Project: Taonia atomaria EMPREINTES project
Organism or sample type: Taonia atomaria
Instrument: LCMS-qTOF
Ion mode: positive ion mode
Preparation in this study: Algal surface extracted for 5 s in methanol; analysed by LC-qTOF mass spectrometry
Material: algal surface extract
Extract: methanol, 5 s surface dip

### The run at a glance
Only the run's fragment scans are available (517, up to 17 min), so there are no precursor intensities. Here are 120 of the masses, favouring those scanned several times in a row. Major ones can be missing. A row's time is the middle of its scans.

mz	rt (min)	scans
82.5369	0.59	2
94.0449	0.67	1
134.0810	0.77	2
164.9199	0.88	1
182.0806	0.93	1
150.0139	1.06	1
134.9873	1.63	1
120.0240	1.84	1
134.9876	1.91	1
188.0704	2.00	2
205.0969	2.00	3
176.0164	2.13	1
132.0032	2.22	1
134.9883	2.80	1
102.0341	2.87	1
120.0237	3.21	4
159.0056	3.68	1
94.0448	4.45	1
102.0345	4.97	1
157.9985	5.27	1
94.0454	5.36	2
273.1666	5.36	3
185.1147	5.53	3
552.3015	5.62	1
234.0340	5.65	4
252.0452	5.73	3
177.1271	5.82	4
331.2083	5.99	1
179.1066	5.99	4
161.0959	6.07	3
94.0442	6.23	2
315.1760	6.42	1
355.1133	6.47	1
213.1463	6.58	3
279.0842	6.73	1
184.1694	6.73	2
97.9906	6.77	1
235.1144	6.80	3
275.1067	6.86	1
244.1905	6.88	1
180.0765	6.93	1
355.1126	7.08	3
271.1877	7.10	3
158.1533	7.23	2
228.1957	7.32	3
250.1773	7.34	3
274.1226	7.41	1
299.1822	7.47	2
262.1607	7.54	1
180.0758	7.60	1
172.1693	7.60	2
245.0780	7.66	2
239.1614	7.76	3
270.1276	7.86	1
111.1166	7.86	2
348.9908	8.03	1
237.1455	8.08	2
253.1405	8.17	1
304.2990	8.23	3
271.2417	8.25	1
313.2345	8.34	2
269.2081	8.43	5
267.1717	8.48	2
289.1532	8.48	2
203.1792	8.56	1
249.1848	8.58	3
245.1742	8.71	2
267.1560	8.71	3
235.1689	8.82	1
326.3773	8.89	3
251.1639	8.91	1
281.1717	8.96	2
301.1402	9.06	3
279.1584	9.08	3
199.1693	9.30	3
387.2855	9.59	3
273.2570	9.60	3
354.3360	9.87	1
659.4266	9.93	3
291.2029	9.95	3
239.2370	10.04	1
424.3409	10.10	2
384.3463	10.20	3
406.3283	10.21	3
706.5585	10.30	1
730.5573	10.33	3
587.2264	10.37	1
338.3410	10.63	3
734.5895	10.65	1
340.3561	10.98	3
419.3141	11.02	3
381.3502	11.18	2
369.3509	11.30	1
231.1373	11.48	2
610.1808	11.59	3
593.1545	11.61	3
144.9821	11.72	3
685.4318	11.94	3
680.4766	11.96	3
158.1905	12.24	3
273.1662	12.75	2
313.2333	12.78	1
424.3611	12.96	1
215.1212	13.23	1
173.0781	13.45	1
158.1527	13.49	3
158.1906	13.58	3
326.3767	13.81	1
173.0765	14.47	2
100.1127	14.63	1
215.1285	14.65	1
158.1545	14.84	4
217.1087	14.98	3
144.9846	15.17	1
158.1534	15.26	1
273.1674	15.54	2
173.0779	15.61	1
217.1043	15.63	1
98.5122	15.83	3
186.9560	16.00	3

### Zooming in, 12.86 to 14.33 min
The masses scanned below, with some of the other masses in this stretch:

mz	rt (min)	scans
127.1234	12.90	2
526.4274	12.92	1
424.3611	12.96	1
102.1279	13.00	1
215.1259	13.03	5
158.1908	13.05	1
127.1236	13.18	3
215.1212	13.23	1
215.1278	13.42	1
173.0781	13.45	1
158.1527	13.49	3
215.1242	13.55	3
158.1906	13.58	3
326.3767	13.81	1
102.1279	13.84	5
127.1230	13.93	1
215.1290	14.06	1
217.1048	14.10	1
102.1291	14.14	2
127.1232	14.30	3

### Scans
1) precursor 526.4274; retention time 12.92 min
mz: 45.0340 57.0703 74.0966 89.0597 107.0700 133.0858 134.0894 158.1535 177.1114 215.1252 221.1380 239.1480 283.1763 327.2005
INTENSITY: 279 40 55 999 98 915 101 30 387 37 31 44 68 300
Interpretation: Likely formula C27H56O8 ([M+NH4]+, ion C27H60NO8+). Estimated probability 0.96. Likely class: Organooxygen compounds.
Fragment ions:
327.2005: C14H31O8+
283.1763: C12H27O7+
239.1480: C10H23O6+
107.0700: C4H11O3+
57.0703: C4H9+
45.0340: C2H5O+
Ranked candidates for C27H56O8 [M+NH4]+:
CCCCCCCCCCCCCOCCOCCOCCOCCOCCOCCOCCO (19%)
CCCCCCCCCCCC(C)OCCOCCOCCOCCOCCOCCOCCO (in silico) (10%)
none of these (71%)

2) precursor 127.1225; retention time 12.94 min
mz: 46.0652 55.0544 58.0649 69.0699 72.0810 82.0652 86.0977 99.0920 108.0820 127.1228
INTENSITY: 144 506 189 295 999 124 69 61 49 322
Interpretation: Likely formula C7H14N2 ([M+H]+, ion C7H15N2+). Estimated probability 0.89.
Fragment ions:
127.1228: C7H15N2+ precursor
99.0920: C5H11N2+
86.0977: C5H12N+
82.0652: C5H8N+
72.0810: C4H10N+
69.0699: C5H9+
58.0649: C3H8N+
55.0544: C4H7+
46.0652: C2H8N+

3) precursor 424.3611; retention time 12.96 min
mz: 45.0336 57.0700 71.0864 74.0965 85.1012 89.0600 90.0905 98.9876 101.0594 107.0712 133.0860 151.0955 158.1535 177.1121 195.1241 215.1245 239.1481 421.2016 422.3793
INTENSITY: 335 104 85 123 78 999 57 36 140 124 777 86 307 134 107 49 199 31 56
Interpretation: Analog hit: Laureth-5 | CCCCCCCCCCCCOCCOCCOCCOCCOCCO | [M+H]+ | delta +17.0265 | +H3N. That gives C22H50NO6+. The link is tentative.
Fragment ions:
239.1481: C10H23O6+
195.1241: C8H19O5+
151.0955: C6H15O4+
90.0905: C4H12NO+
85.1012: C6H13+
74.0965: C4H12N+
71.0864: C5H11+
57.0700: C4H9+
45.0336: C2H5O+

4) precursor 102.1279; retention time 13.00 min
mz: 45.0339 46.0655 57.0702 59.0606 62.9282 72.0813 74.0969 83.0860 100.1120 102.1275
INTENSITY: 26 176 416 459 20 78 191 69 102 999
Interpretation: The ion is C6H16N+. Estimated probability 0.92. Likely class: Organonitrogen compounds. Possibly formed in the source.
Fragment ions:
102.1275: C6H16N+ precursor
74.0969: C4H12N+
72.0813: C4H10N+
57.0702: C4H9+
46.0655: C2H8N+

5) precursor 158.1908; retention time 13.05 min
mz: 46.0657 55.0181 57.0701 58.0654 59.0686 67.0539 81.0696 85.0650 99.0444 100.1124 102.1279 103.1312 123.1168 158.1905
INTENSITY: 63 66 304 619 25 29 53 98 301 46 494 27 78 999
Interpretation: The ion is C10H24N+. Estimated probability 1.00. Likely class: Organonitrogen compounds.
Fragment ions:
158.1905: C10H24N+ precursor
102.1279: C6H16N+
100.1124: C6H14N+
58.0654: C3H8N+
57.0701: C4H9+
46.0657: C2H8N+

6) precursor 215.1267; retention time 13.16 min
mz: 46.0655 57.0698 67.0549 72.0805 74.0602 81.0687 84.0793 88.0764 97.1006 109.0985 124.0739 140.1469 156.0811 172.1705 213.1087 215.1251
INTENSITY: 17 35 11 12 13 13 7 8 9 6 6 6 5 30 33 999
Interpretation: Low-mass fragments fit 97.1006 C7H13+, 72.0805 C4H10N+, 67.0549 C5H7+, 57.0698 C4H9+, 46.0655 C2H8N+.

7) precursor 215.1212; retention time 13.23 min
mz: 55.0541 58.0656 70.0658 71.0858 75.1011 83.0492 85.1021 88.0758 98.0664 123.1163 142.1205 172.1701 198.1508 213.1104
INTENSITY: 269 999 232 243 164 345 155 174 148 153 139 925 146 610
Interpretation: Low-mass fragments fit 88.0758 C4H10NO+, 85.1021 C6H13+, 71.0858 C5H11+, 70.0658 C4H8N+, 58.0656 C3H8N+, 55.0541 C4H7+. Commonly read as 70.0658 (proline immonium), though other structures fit.

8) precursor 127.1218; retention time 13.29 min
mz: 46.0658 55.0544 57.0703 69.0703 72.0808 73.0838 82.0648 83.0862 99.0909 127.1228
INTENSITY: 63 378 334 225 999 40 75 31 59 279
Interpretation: Likely formula C7H14N2 ([M+H]+, ion C7H15N2+). Estimated probability 0.95.
Fragment ions:
127.1228: C7H15N2+ precursor
99.0909: C5H11N2+
82.0648: C5H8N+
72.0808: C4H10N+
69.0703: C5H9+
57.0703: C4H9+
55.0544: C4H7+
46.0658: C2H8N+
Ranked candidates for C7H14N2 [M+H]+:
N'-butyl-N-ethylmethanediimine, CCCCN=C=NCC (6%)
CCN=C=NCC(C)C (in silico) (6%)
N-butan-2-ylidene-N'-ethylmethanimidamide, CCN=CN=C(C)CC (3%)
N'-tert-butyl-N-ethylmethanediimine, CCN=C=NC(C)(C)C (3%)
none of these (82%)

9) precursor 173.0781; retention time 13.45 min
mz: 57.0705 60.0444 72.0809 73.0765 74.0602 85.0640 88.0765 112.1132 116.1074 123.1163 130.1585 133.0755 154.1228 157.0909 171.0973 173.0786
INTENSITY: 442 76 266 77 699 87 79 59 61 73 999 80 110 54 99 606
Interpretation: Low-mass fragments fit 57.0705 C4H9+.

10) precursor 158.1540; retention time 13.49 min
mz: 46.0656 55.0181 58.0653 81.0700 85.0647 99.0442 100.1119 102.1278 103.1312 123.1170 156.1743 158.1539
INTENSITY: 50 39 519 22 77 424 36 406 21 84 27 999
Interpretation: Best ion formula, uncertain: C9H20NO+. This scan alone may not settle the call. Estimated probability 0.70.
Fragment ions:
158.1539: C9H20NO+ precursor
123.1170: C9H15+
102.1278: C6H16N+
100.1119: C6H14N+
85.0647: C5H9O+
81.0700: C6H9+
58.0653: C3H8N+
55.0181: C3H3O+
46.0656: C2H8N+
Ranked candidates for C9H19NO [M+H]+:
2,2,6,6-Tetramethyl-4-piperidinol, CC1(C)CC(O)CC(C)(C)N1 (39%)
none of these (61%)

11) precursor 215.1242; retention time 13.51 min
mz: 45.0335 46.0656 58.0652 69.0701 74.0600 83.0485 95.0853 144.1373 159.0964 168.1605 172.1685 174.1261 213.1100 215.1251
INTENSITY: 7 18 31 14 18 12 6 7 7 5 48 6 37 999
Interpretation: Low-mass fragments fit 46.0656 C2H8N+, 45.0335 C2H5O+.

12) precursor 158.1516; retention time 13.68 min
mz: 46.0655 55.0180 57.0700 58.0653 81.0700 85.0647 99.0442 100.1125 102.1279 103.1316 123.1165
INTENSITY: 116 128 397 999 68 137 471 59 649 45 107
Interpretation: [M+H]+ of C9H19NO; best candidate, uncertain: 2,2,6,6-Tetramethyl-4-piperidinol, CC1(C)CC(O)CC(C)(C)N1. Estimated probability 0.53.
Fragment ions:
123.1165: C9H15+
102.1279: C6H16N+
100.1125: C6H14N+
85.0647: C5H9O+
81.0700: C6H9+
58.0653: C3H8N+
57.0700: C4H9+
55.0180: C3H3O+
46.0655: C2H8N+
Ranked candidates for C9H19NO [M+H]+:
2,2,6,6-Tetramethyl-4-piperidinol, CC1(C)CC(O)CC(C)(C)N1 (53%)
none of these (47%)

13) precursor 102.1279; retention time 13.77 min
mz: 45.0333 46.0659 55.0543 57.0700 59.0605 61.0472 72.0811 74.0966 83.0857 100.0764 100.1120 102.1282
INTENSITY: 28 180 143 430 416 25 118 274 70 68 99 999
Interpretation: Likely formula C6H15N ([M+H]+, ion C6H16N+). Estimated probability 0.98.
Fragment ions:
102.1282: C6H16N+ precursor
74.0966: C4H12N+
72.0811: C4H10N+
57.0700: C4H9+
55.0543: C4H7+
46.0659: C2H8N+
Ranked candidates for C6H15N [M+H]+:
N,N-dimethylbutylamine, CCCCN(C)C (7%)
hexylamine, CCCCCCN (5%)
none of these (88%)

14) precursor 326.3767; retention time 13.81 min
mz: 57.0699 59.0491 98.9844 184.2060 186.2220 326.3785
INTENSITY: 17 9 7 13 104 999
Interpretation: The ion is C22H48N+. Estimated probability 1.00.
Fragment ions:
326.3785: C22H48N+ precursor
186.2220: C12H28N+
184.2060: C12H26N+
57.0699: C4H9+

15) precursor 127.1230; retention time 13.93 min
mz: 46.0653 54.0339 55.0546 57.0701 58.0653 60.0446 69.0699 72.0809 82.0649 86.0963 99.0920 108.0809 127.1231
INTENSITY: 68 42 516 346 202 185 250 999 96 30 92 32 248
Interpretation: Likely formula C7H14N2 ([M+H]+, ion C7H15N2+). Estimated probability 0.88.
Fragment ions:
127.1231: C7H15N2+ precursor
99.0920: C5H11N2+
82.0649: C5H8N+
72.0809: C4H10N+
69.0699: C5H9+
58.0653: C3H8N+
57.0701: C4H9+
55.0546: C4H7+
54.0339: C3H4N+
46.0653: C2H8N+

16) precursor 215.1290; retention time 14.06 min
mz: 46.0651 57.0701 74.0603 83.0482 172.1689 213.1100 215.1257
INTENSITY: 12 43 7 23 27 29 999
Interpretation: Low-mass fragments fit 57.0701 C4H9+, 46.0651 C2H8N+.

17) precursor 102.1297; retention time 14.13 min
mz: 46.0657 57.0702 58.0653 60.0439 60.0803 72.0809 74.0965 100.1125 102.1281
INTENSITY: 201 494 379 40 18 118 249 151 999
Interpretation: Low-mass fragments fit 100.1125 C6H14N+, 74.0965 C4H12N+, 72.0809 C4H10N+, 58.0653 C3H8N+, 57.0702 C4H9+, 46.0657 C2H8N+.

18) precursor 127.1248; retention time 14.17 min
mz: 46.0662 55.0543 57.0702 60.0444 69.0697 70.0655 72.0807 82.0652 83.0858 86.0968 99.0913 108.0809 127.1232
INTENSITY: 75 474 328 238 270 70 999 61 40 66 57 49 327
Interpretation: Likely formula C7H14N2 ([M+H]+, ion C7H15N2+). Estimated probability 0.85.
Fragment ions:
127.1232: C7H15N2+ precursor
99.0913: C5H11N2+
86.0968: C5H12N+
83.0858: C6H11+
82.0652: C5H8N+
72.0807: C4H10N+
70.0655: C4H8N+
69.0697: C5H9+
57.0702: C4H9+
55.0543: C4H7+
46.0662: C2H8N+

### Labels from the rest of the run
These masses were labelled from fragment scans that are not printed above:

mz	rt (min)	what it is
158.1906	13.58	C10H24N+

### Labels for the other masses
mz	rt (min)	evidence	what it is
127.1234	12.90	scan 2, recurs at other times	probably C7H14N2 [M+H]+ (perhaps background, or a peak's tail)
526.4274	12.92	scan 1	probably C27H56O8 [M+NH4]+
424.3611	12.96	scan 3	C22H50NO6+
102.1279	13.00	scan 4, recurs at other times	C6H16N+ (perhaps background, or a peak's tail)
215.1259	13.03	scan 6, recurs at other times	no label (perhaps background, or a peak's tail)
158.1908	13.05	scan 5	C10H24N+
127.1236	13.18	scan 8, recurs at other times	probably C7H14N2 [M+H]+ (perhaps background, or a peak's tail)
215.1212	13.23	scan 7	no label
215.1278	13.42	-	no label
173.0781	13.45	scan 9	no label
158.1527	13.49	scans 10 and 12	tentatively 2,2,6,6-Tetramethyl-4-piperidinol, C9H19NO [M+H]+, usually a lab contaminant
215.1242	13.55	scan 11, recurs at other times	no label (perhaps background, or a peak's tail)
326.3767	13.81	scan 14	C22H48N+
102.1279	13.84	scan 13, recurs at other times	probably C6H15N [M+H]+ (perhaps background, or a peak's tail)
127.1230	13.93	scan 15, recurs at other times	probably C7H14N2 [M+H]+ (perhaps background, or a peak's tail)
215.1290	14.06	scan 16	no label
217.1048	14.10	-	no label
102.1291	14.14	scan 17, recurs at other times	no label (perhaps background, or a peak's tail)
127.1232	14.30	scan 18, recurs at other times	probably C7H14N2 [M+H]+ (perhaps background, or a peak's tail)